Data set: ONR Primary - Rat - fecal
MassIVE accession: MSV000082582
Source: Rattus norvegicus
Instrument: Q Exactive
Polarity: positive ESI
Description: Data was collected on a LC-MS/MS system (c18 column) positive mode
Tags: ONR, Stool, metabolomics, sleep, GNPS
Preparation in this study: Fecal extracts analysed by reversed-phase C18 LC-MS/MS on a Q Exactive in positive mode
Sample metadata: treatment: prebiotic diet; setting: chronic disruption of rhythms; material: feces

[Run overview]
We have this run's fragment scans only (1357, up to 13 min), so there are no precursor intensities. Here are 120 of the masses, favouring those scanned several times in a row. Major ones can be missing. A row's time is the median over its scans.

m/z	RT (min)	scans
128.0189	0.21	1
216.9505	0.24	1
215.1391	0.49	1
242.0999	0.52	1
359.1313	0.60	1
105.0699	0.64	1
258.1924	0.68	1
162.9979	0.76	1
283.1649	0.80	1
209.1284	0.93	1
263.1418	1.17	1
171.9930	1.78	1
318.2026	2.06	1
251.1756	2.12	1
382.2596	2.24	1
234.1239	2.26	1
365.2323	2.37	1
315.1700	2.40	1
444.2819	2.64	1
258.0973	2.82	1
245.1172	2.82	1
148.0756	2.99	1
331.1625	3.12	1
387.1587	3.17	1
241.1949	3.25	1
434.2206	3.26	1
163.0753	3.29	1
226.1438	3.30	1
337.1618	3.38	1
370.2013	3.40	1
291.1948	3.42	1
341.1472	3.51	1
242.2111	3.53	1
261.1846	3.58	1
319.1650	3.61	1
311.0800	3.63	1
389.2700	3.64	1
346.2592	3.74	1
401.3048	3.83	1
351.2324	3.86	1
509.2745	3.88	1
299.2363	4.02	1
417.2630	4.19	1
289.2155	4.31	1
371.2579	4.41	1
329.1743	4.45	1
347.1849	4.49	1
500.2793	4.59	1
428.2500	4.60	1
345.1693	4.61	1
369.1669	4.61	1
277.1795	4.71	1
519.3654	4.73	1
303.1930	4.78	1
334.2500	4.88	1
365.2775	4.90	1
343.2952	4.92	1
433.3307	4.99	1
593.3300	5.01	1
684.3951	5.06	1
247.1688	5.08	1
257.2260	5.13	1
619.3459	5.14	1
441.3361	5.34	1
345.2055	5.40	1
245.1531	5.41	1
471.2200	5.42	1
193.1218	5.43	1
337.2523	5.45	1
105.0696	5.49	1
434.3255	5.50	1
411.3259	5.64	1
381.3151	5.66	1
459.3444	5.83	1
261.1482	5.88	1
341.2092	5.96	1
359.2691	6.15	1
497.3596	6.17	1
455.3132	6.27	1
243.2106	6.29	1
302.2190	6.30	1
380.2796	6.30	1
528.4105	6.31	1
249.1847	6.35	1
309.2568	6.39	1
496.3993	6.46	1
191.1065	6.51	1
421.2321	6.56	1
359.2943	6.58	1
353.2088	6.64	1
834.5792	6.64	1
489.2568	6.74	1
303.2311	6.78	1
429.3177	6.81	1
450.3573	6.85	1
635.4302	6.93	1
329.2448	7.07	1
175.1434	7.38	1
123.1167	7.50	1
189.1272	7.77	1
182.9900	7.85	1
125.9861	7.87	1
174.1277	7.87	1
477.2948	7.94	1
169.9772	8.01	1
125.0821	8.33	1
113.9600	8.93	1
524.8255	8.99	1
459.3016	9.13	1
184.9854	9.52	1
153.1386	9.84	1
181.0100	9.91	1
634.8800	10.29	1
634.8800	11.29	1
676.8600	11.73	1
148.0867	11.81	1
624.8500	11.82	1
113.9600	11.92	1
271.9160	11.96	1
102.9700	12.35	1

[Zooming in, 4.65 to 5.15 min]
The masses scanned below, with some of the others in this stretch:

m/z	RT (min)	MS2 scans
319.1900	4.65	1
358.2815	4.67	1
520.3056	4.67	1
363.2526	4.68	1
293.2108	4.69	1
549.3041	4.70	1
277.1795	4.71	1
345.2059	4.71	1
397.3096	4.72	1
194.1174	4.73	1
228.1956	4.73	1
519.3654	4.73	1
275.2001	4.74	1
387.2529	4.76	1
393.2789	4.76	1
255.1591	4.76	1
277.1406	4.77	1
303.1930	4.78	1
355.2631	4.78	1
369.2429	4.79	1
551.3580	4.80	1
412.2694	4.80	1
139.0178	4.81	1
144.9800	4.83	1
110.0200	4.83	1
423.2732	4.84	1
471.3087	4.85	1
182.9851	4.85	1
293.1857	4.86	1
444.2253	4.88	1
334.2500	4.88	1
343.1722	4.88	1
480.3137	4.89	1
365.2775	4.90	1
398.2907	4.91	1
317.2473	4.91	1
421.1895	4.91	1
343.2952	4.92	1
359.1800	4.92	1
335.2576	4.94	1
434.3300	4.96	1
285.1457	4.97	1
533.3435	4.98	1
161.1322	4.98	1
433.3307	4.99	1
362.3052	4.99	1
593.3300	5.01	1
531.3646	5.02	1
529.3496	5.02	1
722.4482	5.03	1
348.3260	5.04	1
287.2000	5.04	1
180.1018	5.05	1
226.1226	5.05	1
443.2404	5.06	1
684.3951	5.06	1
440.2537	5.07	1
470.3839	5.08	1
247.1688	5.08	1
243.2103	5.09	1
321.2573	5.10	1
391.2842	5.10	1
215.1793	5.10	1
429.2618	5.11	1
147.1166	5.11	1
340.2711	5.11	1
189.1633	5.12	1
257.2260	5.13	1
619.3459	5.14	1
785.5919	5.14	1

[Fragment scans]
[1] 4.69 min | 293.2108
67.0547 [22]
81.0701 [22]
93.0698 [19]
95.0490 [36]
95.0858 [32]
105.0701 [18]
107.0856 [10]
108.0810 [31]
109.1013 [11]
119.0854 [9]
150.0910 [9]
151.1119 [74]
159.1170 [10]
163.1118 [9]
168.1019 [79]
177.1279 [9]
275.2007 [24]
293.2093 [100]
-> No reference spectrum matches. No confident formula. Mass differences fit H2O to 275.2007. By mass alone: 163.1118 C11H15O+, 159.1170 C12H15+, 151.1119 C10H15O+, 119.0854 C9H11+, 109.1013 C8H13+, 107.0856 C8H11+, 105.0701 C8H9+, 95.0858 C7H11+, 95.0490 C6H7O+, 93.0698 C7H9+, 81.0701 C6H9+, 67.0547 C5H7+.

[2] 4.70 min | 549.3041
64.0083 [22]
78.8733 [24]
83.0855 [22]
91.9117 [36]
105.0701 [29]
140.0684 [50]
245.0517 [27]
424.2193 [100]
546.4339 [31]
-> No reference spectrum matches. No confident formula. By mass alone: 105.0701 C8H9+, 83.0855 C6H11+.

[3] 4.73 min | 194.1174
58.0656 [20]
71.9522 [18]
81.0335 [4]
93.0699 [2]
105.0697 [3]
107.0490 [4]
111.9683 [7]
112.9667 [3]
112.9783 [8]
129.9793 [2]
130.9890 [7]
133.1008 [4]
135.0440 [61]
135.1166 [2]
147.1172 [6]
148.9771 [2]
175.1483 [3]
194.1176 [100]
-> C11H16NO2+; most likely C11H16NO2 as [M]+. No structure assigned.
Annotated peaks:
  194.1176 = C11H16NO2+ precursor
  135.0440 = C8H7O2+
  133.1008 = C10H13+
  107.0490 = C7H7O+
  105.0697 = C8H9+
  81.0335 = C5H5O+
  58.0656 = C3H8N+
Chance of each structure for C11H16NO2 [M]+:
  (4-carboxyphenyl)methyl-trimethylazanium, C[N+](C)(C)Cc1ccc(C(=O)O)cc1 0.48
  (3-carboxyphenyl)methyl-trimethylazanium, C[N+](C)(C)Cc1cccc(C(=O)O)c1 0.03
  none of these 0.49

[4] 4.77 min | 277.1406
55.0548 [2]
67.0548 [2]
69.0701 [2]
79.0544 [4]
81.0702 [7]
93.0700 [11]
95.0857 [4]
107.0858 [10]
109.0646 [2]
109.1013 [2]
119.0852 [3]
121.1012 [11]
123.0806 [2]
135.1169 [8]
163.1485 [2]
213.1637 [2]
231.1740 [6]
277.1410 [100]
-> C14H22NaO4+; most likely C14H22O4 as [M+Na]+. No structure assigned.
Annotated peaks:
  277.1410 = C14H22NaO4+ precursor
  163.1485 = C12H19+
  135.1169 = C10H15+
  123.0806 = C8H11O+
  121.1012 = C9H13+
  119.0852 = C9H11+
  109.1013 = C8H13+
  109.0646 = C7H9O+
  107.0858 = C8H11+
  95.0857 = C7H11+
  93.0700 = C7H9+
  81.0702 = C6H9+
  79.0544 = C6H7+
  69.0701 = C5H9+
  67.0548 = C5H7+
  55.0548 = C4H7+

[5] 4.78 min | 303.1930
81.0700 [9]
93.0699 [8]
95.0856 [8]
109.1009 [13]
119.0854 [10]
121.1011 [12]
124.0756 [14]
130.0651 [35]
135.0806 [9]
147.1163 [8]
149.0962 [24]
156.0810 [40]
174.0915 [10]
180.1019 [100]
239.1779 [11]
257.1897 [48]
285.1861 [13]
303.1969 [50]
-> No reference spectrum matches. No confident formula. Mass differences fit CH2O2 + H2O to 239.1779. By mass alone: 149.0962 C10H13O+, 147.1163 C11H15+, 135.0806 C9H11O+, 124.0756 C7H10NO+, 121.1011 C9H13+, 119.0854 C9H11+, 109.1009 C8H13+, 95.0856 C7H11+, 93.0699 C7H9+, 81.0700 C6H9+.

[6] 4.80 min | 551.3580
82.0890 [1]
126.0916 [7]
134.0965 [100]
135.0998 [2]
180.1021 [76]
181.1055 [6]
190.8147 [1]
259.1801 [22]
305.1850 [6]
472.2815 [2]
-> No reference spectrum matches. No confident formula. By mass alone: 134.0965 C9H12N+, 126.0916 C7H12NO+.

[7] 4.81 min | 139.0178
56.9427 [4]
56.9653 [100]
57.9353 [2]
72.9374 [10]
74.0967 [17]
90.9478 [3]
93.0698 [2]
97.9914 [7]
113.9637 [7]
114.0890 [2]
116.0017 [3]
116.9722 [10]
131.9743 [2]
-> Likely inorganic or metal-containing ion.

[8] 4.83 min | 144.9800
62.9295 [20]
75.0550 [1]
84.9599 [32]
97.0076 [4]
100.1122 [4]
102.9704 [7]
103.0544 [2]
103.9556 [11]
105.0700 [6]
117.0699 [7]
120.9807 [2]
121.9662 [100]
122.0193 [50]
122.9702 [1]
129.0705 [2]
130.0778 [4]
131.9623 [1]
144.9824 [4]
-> Likely inorganic or metal-containing ion.

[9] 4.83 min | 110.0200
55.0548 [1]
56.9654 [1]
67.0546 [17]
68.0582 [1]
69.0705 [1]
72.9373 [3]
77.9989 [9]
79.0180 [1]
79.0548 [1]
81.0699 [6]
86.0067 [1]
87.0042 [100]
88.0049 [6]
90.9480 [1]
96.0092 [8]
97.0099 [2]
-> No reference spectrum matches. No confident formula.

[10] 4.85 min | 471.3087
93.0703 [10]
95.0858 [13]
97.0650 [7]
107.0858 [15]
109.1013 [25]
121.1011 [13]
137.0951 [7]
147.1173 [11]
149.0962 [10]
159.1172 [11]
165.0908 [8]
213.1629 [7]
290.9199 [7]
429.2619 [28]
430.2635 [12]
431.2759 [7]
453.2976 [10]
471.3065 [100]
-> C27H44NaO5+; most likely C27H44O5 as [M+Na]+. No structure assigned. Likely class: Steroids and steroid derivatives.
Annotated peaks:
  471.3065 = C27H44NaO5+ precursor
  453.2976 = C27H42NaO4+
  431.2759 = C24H40NaO5+
  429.2619 = C24H38NaO5+
  165.0908 = C10H13O2+
  159.1172 = C12H15+
  149.0962 = C10H13O+
  147.1173 = C11H15+
  121.1011 = C9H13+
  109.1013 = C8H13+
  107.0858 = C8H11+
  97.0650 = C6H9O+
  95.0858 = C7H11+
  93.0703 = C7H9+

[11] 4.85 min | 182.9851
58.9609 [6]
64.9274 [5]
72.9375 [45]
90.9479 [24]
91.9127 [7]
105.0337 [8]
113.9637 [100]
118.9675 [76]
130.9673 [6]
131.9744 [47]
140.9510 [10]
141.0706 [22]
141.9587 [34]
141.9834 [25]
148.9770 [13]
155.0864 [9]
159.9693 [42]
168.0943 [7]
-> Likely inorganic or metal-containing ion.

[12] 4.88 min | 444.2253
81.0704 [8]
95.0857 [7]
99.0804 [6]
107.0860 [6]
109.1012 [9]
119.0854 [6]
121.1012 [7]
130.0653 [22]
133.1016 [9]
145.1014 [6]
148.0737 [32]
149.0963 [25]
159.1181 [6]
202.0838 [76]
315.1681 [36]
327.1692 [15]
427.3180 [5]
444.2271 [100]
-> Best ion formula, uncertain: C25H31N3NaO3+. This scan alone may not settle the call.
Annotated peaks:
  444.2271 = C25H31N3NaO3+ precursor
  315.1681 = C16H24N2NaO3+
  202.0838 = C10H13NNaO2+
  149.0963 = C10H13O+
  148.0737 = C7H11NNaO+
  145.1014 = C11H13+
  133.1016 = C10H13+
  130.0653 = C9H8N+
  121.1012 = C9H13+
  119.0854 = C9H11+
  109.1012 = C8H13+
  107.0860 = C8H11+
  99.0804 = C6H11O+
  95.0857 = C7H11+
  81.0704 = C6H9+

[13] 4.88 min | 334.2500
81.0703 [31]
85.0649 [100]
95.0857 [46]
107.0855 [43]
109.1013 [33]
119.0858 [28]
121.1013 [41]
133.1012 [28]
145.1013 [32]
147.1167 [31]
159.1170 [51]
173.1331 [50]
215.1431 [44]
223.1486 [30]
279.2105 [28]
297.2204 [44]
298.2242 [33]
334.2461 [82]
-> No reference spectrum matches. Candidate ion formulas, none certain: C17H37NO3P+ 0.16. By mass alone: 173.1331 C13H17+, 159.1170 C12H15+, 147.1167 C11H15+, 145.1013 C11H13+, 133.1012 C10H13+, 121.1013 C9H13+, 119.0858 C9H11+, 109.1013 C8H13+, 107.0855 C8H11+, 95.0857 C7H11+, 85.0649 C5H9O+, 81.0703 C6H9+.

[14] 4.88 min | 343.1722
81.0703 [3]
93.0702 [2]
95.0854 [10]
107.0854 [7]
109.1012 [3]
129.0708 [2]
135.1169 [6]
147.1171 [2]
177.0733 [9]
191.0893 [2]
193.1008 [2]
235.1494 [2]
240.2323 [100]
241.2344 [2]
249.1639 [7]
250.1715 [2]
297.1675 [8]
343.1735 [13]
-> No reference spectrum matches. No confident formula. By mass alone: 135.1169 C10H15+, 107.0854 C8H11+, 95.0854 C7H11+.

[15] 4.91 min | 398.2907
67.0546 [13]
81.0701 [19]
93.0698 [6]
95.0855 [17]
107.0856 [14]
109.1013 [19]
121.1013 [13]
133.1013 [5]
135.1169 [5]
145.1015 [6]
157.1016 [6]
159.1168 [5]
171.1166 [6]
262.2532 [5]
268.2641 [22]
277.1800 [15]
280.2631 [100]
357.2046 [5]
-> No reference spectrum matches. Candidate ion formulas, none certain: C22H40NO5+ 0.58. If C22H40NO5+: fragments: 280.2631 C18H34NO+, 268.2641 C17H34NO+, 262.2532 C18H32N+, 171.1166 C13H15+, 159.1168 C12H15+, 157.1016 C12H13+, 145.1015 C11H13+, 135.1169 C10H15+, 133.1013 C10H13+, 121.1013 C9H13+, 109.1013 C8H13+, 107.0856 C8H11+, 95.0855 C7H11+, 93.0698 C7H9+, 81.0701 C6H9+, 67.0546 C5H7+.

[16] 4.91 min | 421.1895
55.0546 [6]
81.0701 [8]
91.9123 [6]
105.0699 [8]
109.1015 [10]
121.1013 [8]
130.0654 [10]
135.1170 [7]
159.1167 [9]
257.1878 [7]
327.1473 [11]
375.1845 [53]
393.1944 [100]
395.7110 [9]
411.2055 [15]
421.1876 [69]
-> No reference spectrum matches. Candidate ion formulas, none certain: C20H29N4O4S+ 0.48. Mass differences fit CO to 393.1944, CH2O2 to 375.1845. By mass alone: 159.1167 C12H15+, 135.1170 C10H15+, 130.0654 C9H8N+, 121.1013 C9H13+, 109.1015 C8H13+, 105.0699 C8H9+, 81.0701 C6H9+, 55.0546 C4H7+.

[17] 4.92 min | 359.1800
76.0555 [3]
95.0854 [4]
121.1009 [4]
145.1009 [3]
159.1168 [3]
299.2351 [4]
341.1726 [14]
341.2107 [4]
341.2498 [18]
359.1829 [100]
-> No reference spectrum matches. No confident formula. By mass alone: 159.1168 C12H15+, 145.1009 C11H13+, 121.1009 C9H13+, 95.0854 C7H11+.

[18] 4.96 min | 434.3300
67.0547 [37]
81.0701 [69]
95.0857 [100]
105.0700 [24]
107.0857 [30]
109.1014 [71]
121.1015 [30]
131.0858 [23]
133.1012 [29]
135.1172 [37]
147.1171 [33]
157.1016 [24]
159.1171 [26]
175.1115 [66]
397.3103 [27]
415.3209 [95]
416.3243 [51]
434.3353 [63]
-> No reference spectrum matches. No confident formula. By mass alone: 159.1171 C12H15+, 157.1016 C12H13+, 147.1171 C11H15+, 135.1172 C10H15+, 133.1012 C10H13+, 131.0858 C10H11+, 121.1015 C9H13+, 109.1014 C8H13+, 107.0857 C8H11+, 105.0700 C8H9+, 95.0857 C7H11+, 81.0701 C6H9+, 67.0547 C5H7+.

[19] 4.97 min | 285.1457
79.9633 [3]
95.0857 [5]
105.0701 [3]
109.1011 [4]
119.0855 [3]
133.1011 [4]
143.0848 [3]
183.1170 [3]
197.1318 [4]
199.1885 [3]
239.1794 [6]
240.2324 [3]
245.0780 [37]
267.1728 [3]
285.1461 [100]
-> Composition C16H22NaO3+; not identified further. This ion alone may not settle the call.

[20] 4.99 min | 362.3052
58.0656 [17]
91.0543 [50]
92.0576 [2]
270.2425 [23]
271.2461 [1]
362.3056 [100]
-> Likely C[N+](C)(CCCCCCCCCCCCCC(=O)O)Cc1ccccc1 or a close isomer (C23H40NO2, [M]+). Likely class: Benzene and substituted derivatives.
Annotated peaks:
  362.3056 = C23H40NO2+ precursor
  270.2425 = C16H32NO2+
  91.0543 = C7H7+
  58.0656 = C3H8N+

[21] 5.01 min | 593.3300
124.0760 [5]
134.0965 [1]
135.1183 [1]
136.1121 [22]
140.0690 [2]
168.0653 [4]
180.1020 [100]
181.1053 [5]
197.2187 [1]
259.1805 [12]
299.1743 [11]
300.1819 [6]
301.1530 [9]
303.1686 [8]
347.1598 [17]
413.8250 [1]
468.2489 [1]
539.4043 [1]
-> Tentatively Urobilinogen, CCC1=C(C)C(Cc2[nH]c(Cc3[nH]c(CC4NC(=O)C(C)=C4CC)c(C)c3CCC(=O)O)c(CCC(=O)O)c2C)NC1=O (C33H44N4O6, [M+H]+). Likely class: Tetrapyrroles and derivatives.
Annotated peaks:
  347.1598 = C18H23N2O5+
  300.1819 = C15H26NO5+
  299.1743 = C15H25NO5+•
  259.1805 = C16H23N2O+
  180.1020 = C10H14NO2+
  168.0653 = C8H10NO3+
  136.1121 = C9H14N+
  124.0760 = C7H10NO+
Chance of each structure for C33H44N4O6 [M+H]+:
  Urobilinogen, CCC1=C(C)C(Cc2[nH]c(Cc3[nH]c(CC4NC(=O)C(C)=C4CC)c(C)c3CCC(=O)O)c(CCC(=O)O)c2C)NC1=O 0.61
  CCC1=C(C)C(Cc2[nH]c(Cc3[nH]c(CC4NC(=O)C(CC)=C4C)c(C)c3CCC(=O)O)c(CCC(=O)O)c2C)NC1=O 0.08
  none of these 0.31

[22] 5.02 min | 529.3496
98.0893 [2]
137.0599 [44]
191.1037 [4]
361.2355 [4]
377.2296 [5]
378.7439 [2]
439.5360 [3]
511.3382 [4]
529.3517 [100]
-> Best ion formula, uncertain: C30H50NaO6+.
Annotated peaks:
  529.3517 = C30H50NaO6+ precursor
  511.3382 = C30H48NaO5+
  377.2296 = C20H34NaO5+
  361.2355 = C20H34NaO4+
  191.1037 = C10H16NaO2+
  137.0599 = C8H9O2+

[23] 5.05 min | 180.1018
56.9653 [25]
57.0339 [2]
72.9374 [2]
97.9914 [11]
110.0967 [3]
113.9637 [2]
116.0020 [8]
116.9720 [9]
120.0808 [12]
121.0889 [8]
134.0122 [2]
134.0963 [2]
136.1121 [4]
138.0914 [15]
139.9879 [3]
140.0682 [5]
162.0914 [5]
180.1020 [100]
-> Composition C10H14NO2+; not identified further.

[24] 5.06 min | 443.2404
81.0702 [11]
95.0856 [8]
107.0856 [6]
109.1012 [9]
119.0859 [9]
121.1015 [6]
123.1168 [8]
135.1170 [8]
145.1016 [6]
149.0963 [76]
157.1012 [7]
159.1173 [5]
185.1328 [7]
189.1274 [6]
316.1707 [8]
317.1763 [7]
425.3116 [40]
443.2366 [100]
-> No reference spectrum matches. No confident formula. By mass alone: 159.1173 C12H15+, 157.1012 C12H13+, 149.0963 C10H13O+, 145.1016 C11H13+, 135.1170 C10H15+, 123.1168 C9H15+, 121.1015 C9H13+, 119.0859 C9H11+, 109.1012 C8H13+, 107.0856 C8H11+, 95.0856 C7H11+, 81.0702 C6H9+.

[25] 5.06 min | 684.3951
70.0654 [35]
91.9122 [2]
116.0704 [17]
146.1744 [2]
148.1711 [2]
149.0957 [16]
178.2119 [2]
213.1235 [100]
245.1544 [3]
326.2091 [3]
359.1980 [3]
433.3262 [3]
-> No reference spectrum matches. No confident formula. By mass alone: 116.0704 C5H10NO2+, 70.0654 C4H8N+.

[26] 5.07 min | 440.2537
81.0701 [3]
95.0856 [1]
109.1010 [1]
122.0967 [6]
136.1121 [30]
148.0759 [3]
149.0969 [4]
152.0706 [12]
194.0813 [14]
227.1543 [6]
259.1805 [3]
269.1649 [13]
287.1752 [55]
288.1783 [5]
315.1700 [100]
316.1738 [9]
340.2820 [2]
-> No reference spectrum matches. Candidate ion formulas, none certain: C25H34N3O4+ 0.86; C21H40NNaO5P+ 0.10. The first would be C25H33N3O4 as [M+H]+. If C25H34N3O4+: assigned ions: 315.1700 C18H23N2O3+, 287.1752 C17H23N2O2+, 269.1649 C17H21N2O+, 227.1543 C15H19N2+, 194.0813 C10H12NO3+, 152.0706 C8H10NO2+, 136.1121 C9H14N+, 122.0967 C8H12N+.

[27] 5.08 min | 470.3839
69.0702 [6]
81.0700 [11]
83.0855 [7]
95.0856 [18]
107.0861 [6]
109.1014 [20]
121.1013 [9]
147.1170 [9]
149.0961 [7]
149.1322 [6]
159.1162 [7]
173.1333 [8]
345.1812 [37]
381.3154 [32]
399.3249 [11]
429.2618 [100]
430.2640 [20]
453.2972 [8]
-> Composition C27H52NO5+; not identified further. This scan alone may not settle the call. Much of the strong signal is not assigned to this ion.

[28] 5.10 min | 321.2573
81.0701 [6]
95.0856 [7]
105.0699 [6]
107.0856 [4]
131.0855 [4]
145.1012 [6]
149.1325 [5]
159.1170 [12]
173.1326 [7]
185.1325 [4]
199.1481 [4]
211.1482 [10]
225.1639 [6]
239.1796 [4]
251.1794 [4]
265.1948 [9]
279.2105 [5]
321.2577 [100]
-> Best ion formula, uncertain: C24H33+. This scan alone may not settle the call.
Annotated peaks:
  321.2577 = C24H33+ precursor
  279.2105 = C21H27+
  265.1948 = C20H25+
  251.1794 = C19H23+
  239.1796 = C18H23+
  225.1639 = C17H21+
  211.1482 = C16H19+
  199.1481 = C15H19+
  185.1325 = C14H17+
  173.1326 = C13H17+
  159.1170 = C12H15+
  149.1325 = C11H17+
  145.1012 = C11H13+
  131.0855 = C10H11+
  107.0856 = C8H11+
  105.0699 = C8H9+
  95.0856 = C7H11+
  81.0701 = C6H9+
Chance of each structure for C24H36O2 [M+H-2H2O]+:
  CC12CCC(O)CC1=CC(O)C1C2CCC2(C)C(C3=CCCC3)CCC12 0.26
  CC#CC(C)(O)C1CCC2C3CC=C4CC(O)CCC4(C)C3CCC21C 0.05
  CC12CCC(C3=CCCC3)CC1=CC(O)C1C2CCC2(C)C(O)CCC12 0.05
  C=CCC1(O)CC2C3CC=C4CC(O)CCC4(C)C3CCC2(C)C1=CC 0.03
  none of these 0.61

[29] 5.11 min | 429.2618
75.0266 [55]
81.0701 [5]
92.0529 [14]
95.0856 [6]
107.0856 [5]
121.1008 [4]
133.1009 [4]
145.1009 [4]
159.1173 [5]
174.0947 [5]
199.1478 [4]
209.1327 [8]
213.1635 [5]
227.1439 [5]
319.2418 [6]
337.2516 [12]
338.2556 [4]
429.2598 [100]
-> Composition C24H38NaO5+; not identified further. This scan alone may not settle the call.

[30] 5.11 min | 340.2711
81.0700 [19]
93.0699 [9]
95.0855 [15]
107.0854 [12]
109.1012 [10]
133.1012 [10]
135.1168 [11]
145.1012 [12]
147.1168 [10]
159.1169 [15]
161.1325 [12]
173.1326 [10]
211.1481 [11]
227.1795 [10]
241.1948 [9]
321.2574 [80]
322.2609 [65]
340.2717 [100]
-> Composition C24H35O+; not identified further. What was isolated is the M+1 isotope of that ion.

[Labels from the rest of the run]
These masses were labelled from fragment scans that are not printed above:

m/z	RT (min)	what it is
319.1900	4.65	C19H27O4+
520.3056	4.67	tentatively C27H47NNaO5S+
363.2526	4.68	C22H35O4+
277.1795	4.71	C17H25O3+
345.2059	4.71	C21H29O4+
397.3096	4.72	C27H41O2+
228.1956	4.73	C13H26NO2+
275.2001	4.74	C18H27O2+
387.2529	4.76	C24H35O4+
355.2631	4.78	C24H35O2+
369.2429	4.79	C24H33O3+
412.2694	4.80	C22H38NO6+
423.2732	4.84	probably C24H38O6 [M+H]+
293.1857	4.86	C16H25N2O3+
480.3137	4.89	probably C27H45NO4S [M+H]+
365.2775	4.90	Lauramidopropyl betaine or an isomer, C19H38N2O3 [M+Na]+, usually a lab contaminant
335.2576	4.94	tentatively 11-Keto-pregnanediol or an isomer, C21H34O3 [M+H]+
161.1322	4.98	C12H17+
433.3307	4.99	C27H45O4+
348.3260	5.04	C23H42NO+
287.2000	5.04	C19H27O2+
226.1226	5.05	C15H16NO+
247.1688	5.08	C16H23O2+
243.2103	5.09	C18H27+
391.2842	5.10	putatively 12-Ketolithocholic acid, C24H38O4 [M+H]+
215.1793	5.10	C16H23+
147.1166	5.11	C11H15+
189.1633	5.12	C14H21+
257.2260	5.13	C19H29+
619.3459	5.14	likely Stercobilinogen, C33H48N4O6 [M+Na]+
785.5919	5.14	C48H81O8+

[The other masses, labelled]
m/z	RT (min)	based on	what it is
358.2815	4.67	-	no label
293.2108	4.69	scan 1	no label
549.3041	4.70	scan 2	no label
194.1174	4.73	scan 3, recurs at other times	probably C11H16NO2 [M]+ (perhaps background, or a peak's tail)
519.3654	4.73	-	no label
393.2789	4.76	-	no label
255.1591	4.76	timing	probably [M+H]+ of the molecule that gives 277.1406 (C14H22O4)
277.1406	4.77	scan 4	probably C14H22O4 [M+Na]+
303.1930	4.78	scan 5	no label
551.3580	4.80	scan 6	no label
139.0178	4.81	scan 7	probably an inorganic or metal-containing ion
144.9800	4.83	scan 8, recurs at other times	probably an inorganic or metal-containing ion (perhaps background, or a peak's tail)
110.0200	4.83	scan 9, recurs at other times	no label (perhaps background, or a peak's tail)
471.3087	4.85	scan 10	probably C27H44O5 [M+Na]+
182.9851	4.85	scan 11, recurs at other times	probably an inorganic or metal-containing ion (perhaps background, or a peak's tail)
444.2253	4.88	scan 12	tentatively C25H31N3NaO3+
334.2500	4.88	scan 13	no label
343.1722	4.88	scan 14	no label
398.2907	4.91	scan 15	no label
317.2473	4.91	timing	probably [M+H-H2O]+ of the molecule that gives 335.2576 (tentatively 11-Keto-pregnanediol or an isomer)
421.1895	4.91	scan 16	no label
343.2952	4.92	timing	probably [M+H]+ of the molecule that gives 365.2775 (Lauramidopropyl betaine or an isomer), usually a lab contaminant
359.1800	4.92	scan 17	no label
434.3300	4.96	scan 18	no label
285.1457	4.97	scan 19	probably C16H22NaO3+
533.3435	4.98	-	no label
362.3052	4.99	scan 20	likely C[N+](C)(CCCCCCCCCCCCCC(=O)O)Cc1ccccc1 or an isomer, C23H40NO2 [M]+
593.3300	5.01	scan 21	tentatively Urobilinogen, C33H44N4O6 [M+H]+
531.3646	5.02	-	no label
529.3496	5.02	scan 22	tentatively C30H50NaO6+
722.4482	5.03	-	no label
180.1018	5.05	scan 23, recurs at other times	probably C10H14NO2+ (perhaps background, or a peak's tail)
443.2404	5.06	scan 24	no label
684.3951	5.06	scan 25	no label
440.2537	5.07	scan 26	no label
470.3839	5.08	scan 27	probably C27H52NO5+ (the spectrum may be mixed)
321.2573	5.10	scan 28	tentatively C24H33+
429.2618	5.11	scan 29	probably C24H38NaO5+
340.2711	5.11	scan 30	perhaps an isotope peak of C24H35O+

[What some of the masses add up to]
- At 4.77 min, 2 masses probably come from one molecule, C14H22O4: 277.1406 [M+Na]+ and 255.1591 [M+H]+.
- At 4.90 min, 2 masses probably come from one molecule, Lauramidopropyl betaine or an isomer (C19H38N2O3), usually a lab contaminant: 365.2775 [M+Na]+ and 343.2952 [M+H]+.
- At 4.94 min, 2 masses probably come from one molecule, tentatively 11-Keto-pregnanediol or an isomer (C21H34O3): 335.2576 [M+H]+ and 317.2473 [M+H-H2O]+.